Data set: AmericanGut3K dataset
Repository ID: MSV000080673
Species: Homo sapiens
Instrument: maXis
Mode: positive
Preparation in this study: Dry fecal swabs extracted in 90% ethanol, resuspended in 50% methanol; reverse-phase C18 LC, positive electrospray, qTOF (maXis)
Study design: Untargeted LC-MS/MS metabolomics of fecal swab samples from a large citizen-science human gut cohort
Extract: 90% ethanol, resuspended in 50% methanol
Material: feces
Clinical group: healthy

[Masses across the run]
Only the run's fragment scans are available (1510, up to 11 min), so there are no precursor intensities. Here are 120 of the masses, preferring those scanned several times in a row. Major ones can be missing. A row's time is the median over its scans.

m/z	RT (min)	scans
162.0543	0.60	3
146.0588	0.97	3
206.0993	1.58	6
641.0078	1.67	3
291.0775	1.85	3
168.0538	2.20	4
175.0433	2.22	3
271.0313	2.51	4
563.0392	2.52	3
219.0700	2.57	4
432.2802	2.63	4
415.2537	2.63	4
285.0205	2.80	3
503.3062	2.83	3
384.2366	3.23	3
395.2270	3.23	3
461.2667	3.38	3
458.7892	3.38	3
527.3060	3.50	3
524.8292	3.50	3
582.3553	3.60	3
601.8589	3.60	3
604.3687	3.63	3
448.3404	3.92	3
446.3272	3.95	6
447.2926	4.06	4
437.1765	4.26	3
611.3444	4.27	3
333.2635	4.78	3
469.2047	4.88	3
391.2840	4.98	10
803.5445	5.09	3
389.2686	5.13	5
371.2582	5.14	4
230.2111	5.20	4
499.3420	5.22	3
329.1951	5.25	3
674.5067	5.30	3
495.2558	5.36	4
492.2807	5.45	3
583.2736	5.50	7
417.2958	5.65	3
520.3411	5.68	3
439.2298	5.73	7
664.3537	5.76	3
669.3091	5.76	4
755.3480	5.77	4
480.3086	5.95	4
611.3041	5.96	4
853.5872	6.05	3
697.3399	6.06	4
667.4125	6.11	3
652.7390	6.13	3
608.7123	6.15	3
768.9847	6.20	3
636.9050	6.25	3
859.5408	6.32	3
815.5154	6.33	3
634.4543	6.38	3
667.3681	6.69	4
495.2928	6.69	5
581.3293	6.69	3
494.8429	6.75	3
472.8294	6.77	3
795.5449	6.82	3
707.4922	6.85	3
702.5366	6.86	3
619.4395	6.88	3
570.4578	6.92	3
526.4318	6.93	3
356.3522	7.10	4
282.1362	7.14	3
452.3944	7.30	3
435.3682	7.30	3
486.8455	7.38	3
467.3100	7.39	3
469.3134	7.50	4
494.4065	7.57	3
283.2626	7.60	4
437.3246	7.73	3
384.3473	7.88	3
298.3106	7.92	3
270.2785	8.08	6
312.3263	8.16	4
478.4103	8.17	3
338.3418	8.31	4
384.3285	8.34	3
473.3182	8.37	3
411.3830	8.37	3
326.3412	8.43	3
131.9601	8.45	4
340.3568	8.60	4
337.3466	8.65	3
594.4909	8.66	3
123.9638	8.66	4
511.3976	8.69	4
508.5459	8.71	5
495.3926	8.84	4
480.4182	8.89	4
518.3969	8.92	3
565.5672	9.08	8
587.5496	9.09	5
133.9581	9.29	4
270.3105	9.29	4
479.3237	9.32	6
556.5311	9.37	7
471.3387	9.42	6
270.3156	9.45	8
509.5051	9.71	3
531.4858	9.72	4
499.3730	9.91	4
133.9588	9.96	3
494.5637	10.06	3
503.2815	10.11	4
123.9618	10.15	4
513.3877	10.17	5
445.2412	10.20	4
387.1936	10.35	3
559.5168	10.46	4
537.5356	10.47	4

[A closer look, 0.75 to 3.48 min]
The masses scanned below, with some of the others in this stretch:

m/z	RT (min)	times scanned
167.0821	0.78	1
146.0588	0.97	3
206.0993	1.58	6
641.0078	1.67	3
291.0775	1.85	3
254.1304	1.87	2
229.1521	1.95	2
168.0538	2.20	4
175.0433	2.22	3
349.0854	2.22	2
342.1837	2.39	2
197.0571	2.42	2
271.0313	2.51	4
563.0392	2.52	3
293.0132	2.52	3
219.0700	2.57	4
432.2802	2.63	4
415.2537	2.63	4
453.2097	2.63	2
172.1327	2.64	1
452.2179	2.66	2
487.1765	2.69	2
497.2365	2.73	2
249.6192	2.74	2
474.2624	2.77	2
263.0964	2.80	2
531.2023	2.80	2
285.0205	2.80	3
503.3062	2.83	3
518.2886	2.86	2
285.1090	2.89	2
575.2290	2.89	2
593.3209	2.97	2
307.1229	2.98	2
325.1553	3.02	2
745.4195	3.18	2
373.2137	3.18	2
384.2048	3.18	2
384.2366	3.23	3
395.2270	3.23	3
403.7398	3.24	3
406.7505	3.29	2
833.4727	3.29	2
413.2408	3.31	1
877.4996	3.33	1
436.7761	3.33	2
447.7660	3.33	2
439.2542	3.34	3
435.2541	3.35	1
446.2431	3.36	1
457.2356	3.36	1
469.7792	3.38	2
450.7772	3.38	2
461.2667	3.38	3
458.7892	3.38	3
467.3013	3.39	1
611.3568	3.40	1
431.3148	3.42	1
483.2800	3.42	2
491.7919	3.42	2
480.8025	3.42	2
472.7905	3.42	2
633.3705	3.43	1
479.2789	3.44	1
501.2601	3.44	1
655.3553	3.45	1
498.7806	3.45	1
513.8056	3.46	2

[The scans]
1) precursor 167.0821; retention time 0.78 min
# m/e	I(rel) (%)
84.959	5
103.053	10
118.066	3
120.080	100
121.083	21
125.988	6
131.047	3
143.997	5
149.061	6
Fragments with one fitting formula: 103.053 C8H7+. Ranked ion formulas (unconfirmed): C8H11N2O2+ 0.34.

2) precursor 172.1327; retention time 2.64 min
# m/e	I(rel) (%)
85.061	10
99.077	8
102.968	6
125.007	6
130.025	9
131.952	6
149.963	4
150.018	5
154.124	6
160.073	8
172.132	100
Ion formula probably C9H18NO2+.

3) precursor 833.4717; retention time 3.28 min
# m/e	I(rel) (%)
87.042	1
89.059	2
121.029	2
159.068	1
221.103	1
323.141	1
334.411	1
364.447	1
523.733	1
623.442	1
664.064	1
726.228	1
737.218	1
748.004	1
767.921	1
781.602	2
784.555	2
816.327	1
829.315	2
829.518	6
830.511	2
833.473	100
Ion formula probably C36H74NaO19+. This ion alone may not settle the call.

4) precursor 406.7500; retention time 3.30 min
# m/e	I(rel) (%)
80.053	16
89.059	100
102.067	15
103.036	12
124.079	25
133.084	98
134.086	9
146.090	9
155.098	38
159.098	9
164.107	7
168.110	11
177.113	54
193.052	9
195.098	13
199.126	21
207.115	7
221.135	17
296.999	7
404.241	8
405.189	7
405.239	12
Fragments with one fitting formula: 89.059 C4H9O2+. Commonly read as 89.059 (polyethylene glycol unit), though other structures fit.

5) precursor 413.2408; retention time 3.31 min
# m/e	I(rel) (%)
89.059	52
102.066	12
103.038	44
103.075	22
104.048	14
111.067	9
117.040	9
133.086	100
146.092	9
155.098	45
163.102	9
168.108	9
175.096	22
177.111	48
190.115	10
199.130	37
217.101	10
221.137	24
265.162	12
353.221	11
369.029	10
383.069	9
Probably not a sample metabolite as such: magnesium adduct ion, MgC15H39N3O6S+.

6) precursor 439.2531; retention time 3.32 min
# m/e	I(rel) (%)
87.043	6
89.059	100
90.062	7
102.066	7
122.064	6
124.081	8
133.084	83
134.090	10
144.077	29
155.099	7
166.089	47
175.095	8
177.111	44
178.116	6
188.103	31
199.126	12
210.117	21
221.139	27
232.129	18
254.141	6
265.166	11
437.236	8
Fragments with one fitting formula: 102.066 C3H8N3O+, 89.059 C4H9O2+, 87.043 C4H7O2+. Commonly read as 89.059 (polyethylene glycol unit), though other structures fit.

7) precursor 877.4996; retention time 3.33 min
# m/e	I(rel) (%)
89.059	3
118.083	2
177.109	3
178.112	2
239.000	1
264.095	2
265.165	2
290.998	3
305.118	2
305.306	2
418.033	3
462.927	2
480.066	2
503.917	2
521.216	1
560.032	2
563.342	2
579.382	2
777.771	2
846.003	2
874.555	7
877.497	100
Ion formula probably C38H78NaO20+. This ion alone may not settle the call.

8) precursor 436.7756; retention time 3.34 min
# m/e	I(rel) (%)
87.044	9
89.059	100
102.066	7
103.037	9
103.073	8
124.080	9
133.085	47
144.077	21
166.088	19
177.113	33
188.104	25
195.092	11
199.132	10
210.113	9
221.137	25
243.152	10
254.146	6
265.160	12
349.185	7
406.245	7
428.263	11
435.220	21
Fragments with one fitting formula: 89.059 C4H9O2+, 87.044 C4H7O2+. Commonly read as 89.059 (polyethylene glycol unit), though other structures fit.

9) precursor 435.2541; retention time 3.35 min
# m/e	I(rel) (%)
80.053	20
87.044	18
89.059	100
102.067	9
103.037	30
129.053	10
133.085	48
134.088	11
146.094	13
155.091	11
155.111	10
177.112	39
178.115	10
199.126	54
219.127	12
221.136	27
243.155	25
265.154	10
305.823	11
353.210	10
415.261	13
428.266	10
Fragments with one fitting formula: 89.059 C4H9O2+, 87.044 C4H7O2+. Commonly read as 89.059 (polyethylene glycol unit), though other structures fit.

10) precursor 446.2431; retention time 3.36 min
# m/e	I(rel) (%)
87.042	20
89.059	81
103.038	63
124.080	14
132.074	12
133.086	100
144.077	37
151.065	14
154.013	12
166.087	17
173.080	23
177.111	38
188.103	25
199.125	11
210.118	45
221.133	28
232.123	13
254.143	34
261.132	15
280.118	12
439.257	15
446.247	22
Fragments with one fitting formula: 154.013 C6H4NO4+, 103.038 C4H7O3+, 89.059 C4H9O2+. Commonly read as 89.059 (polyethylene glycol unit), though other structures fit.

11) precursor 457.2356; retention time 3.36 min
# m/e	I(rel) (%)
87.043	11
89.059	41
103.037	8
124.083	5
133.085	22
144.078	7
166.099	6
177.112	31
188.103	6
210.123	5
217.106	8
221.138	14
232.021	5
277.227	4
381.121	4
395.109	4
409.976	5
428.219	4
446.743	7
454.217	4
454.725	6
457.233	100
Fragments with one fitting formula: 89.059 C4H9O2+, 87.043 C4H7O2+. Commonly read as 89.059 (polyethylene glycol unit), though other structures fit.

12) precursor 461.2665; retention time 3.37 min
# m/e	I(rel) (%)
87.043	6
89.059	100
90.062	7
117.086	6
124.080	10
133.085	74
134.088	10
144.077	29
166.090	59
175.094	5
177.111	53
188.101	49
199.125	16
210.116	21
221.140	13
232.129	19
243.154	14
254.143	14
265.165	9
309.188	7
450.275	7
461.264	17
Fragments with one fitting formula: 89.059 C4H9O2+, 87.043 C4H7O2+. Commonly read as 89.059 (polyethylene glycol unit), though other structures fit.

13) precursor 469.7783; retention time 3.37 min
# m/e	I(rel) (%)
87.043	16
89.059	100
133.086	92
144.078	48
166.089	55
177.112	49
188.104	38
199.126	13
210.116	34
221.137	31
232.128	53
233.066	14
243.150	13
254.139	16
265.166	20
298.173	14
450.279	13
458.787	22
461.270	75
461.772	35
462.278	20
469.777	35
Fragments with one fitting formula: 133.086 C6H13O3+, 89.059 C4H9O2+, 87.043 C4H7O2+. Commonly read as 133.086 (polyethylene glycol unit), 89.059 (polyethylene glycol unit), though other structures fit.

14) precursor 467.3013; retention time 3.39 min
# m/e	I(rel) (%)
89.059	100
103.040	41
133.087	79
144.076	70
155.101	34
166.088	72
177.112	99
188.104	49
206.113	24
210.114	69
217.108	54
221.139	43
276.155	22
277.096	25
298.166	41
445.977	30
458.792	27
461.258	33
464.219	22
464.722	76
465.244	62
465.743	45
Ion formula probably C26H43O7+. A better scan would help confirm this. Some main peaks are unassigned, so the spectrum may be mixed.

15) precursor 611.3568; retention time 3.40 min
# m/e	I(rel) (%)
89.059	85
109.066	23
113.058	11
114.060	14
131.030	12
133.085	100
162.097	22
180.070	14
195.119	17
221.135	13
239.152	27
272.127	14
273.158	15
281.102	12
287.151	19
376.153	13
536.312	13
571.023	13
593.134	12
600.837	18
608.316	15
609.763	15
Ion formula probably C34H52NaO8+. A better scan would help confirm this.

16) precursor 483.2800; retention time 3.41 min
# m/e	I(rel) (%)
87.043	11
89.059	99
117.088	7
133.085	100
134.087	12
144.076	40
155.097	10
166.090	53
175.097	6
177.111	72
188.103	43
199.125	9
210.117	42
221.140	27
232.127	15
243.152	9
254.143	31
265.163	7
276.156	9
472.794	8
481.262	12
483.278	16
Ion formula probably C22H43O11+. This ion alone may not settle the call.

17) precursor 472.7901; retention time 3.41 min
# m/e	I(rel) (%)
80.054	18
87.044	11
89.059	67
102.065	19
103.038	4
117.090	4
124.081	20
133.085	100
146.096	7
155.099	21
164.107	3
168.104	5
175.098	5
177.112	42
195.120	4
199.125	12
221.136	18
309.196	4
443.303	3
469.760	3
Fragments with one fitting formula: 146.096 C10H12N+, 102.065 C3H8N3O+, 89.059 C4H9O2+, 87.044 C4H7O2+. Commonly read as 89.059 (polyethylene glycol unit), though other structures fit.

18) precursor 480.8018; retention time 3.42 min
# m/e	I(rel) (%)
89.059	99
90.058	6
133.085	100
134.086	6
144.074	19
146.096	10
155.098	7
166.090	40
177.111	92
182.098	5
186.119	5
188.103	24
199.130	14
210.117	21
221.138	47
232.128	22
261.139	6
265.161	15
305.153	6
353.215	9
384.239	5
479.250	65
Fragments with one fitting formula: 146.096 C10H12N+, 89.059 C4H9O2+. Commonly read as 89.059 (polyethylene glycol unit), though other structures fit.

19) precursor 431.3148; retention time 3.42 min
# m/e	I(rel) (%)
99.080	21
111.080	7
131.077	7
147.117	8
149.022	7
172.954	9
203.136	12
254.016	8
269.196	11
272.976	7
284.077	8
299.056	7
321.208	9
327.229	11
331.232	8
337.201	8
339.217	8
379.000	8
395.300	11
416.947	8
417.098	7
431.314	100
Peaks explained: 147.117 C11H15+, 99.080 C6H11O+. Ion formula probably C27H43O4+.

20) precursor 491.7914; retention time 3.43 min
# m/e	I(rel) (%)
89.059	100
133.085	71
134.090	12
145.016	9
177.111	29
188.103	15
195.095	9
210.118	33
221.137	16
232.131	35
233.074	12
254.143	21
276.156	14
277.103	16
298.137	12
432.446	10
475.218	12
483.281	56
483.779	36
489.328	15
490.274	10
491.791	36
Fragments with one fitting formula: 89.059 C4H9O2+. Commonly read as 89.059 (polyethylene glycol unit), though other structures fit.

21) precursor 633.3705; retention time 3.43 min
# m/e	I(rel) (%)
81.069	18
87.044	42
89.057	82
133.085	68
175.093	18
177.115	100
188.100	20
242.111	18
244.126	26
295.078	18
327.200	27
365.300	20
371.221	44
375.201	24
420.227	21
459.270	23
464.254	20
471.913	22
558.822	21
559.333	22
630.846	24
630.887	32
Ion formula probably C28H57O15+. A better scan would help confirm this. Some main peaks are unassigned, so the spectrum may be mixed.

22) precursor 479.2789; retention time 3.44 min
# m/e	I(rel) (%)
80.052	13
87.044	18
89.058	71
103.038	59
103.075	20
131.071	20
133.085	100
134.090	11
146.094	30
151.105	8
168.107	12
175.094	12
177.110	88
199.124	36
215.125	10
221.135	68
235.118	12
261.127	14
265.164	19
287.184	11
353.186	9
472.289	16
Fragments with one fitting formula: 131.071 C6H11O3+, 87.044 C4H7O2+.

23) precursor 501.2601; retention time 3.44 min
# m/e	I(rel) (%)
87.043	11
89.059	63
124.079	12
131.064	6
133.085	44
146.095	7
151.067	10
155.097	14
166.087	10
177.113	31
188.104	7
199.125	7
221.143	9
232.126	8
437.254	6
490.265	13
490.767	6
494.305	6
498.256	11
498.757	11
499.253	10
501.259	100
Fragments with one fitting formula: 89.059 C4H9O2+, 87.043 C4H7O2+. Commonly read as 89.059 (polyethylene glycol unit), though other structures fit.

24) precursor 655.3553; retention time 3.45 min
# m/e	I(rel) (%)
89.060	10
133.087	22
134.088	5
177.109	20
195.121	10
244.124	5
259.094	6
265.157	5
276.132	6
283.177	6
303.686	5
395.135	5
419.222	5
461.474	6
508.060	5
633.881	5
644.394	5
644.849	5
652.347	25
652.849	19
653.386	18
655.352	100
Fragments with one fitting formula: 133.087 C6H13O3+, 89.060 C4H9O2+. Commonly read as 133.087 (polyethylene glycol unit), 89.060 (polyethylene glycol unit), though other structures fit.

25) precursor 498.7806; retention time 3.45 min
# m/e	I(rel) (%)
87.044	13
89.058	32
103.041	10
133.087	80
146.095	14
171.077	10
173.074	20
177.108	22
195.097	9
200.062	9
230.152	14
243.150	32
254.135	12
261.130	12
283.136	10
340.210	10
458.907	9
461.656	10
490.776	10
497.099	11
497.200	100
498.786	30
Fragments with one fitting formula: 133.087 C6H13O3+, 87.044 C4H7O2+. Commonly read as 133.087 (polyethylene glycol unit), though other structures fit.

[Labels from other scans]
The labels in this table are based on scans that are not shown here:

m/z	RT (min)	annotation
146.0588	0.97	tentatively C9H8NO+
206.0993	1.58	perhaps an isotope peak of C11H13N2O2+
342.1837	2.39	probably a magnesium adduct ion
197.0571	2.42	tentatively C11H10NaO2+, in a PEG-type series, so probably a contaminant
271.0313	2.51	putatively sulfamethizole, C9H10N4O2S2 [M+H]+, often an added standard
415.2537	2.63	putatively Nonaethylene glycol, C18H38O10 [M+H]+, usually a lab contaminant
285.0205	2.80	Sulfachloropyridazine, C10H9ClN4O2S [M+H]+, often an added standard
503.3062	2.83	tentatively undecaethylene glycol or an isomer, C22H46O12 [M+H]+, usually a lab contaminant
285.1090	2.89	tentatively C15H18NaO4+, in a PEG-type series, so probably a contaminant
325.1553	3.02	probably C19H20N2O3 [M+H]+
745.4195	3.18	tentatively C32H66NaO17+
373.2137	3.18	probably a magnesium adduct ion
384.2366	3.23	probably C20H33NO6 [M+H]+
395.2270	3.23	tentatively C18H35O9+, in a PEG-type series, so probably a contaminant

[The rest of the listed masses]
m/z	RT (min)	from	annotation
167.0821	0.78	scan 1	unknown
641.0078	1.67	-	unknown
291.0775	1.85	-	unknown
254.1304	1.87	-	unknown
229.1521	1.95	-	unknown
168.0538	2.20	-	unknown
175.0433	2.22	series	probably an ethoxylated polymer, in a series with steps of C2H4O
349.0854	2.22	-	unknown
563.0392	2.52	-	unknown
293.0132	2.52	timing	probably [M+Na]+ of the molecule that gives 271.0313 (putatively sulfamethizole), often an added standard
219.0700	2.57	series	probably an ethoxylated polymer, in a series with steps of C2H4O
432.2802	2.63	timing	probably [M+NH4]+ of the molecule that gives 415.2537 (putatively Nonaethylene glycol), usually a lab contaminant
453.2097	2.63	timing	probably [M+K]+ of the molecule that gives 415.2537 (putatively Nonaethylene glycol), usually a lab contaminant
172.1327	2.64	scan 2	tentatively C9H18NO2+
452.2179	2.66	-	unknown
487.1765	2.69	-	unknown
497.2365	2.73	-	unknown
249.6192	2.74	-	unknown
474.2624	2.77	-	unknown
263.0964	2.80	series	probably an ethoxylated polymer, in a series with steps of C2H4O
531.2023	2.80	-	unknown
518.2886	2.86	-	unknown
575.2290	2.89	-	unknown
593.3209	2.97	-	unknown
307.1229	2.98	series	probably an ethoxylated polymer, in a series with steps of C2H4O
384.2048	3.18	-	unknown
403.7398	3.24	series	probably an ethoxylated polymer, in a series with steps of C2H4O
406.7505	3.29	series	probably an ethoxylated polymer, in a series with steps of C2H4O
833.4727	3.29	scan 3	tentatively C36H74NaO19+
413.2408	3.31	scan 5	probably a magnesium adduct ion
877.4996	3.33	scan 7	tentatively C38H78NaO20+
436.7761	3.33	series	probably an ethoxylated polymer, in a series with steps of C2H4O
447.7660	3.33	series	probably an ethoxylated polymer, in a series with steps of C2H4O
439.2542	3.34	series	probably an ethoxylated polymer, in a series with steps of C2H4O
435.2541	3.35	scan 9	unknown
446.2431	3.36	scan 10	unknown
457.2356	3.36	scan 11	unknown
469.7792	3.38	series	probably an ethoxylated polymer, in a series with steps of C2H4O
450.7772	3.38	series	probably an ethoxylated polymer, in a series with steps of C2H4O
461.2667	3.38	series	probably an ethoxylated polymer, in a series with steps of C2H4O
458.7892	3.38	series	probably an ethoxylated polymer, in a series with steps of C2H4O
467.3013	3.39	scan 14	tentatively C26H43O7+ (the spectrum may be mixed)
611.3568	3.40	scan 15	tentatively C34H52NaO8+
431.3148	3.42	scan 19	tentatively C27H43O4+
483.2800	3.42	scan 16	tentatively C22H43O11+, in a PEG-type series, so probably a contaminant
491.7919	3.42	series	probably an ethoxylated polymer, in a series with steps of C2H4O
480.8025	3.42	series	probably an ethoxylated polymer, in a series with steps of C2H4O
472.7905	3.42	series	probably an ethoxylated polymer, in a series with steps of C2H4O
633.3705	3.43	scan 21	tentatively C28H57O15+ (the spectrum may be mixed)
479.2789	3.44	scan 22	unknown
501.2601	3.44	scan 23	unknown
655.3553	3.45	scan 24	unknown
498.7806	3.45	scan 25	unknown
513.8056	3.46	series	probably an ethoxylated polymer, in a series with steps of C2H4O

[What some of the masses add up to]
- At 2.51 min, 2 masses probably come from one molecule, putatively sulfamethizole (C9H10N4O2S2), often an added standard: 271.0313 [M+H]+ and 293.0132 [M+Na]+.
- At 2.63 min, 3 masses probably come from one molecule, putatively Nonaethylene glycol (C18H38O10), usually a lab contaminant: 415.2537 [M+H]+, 432.2802 [M+NH4]+ and 453.2097 [M+K]+.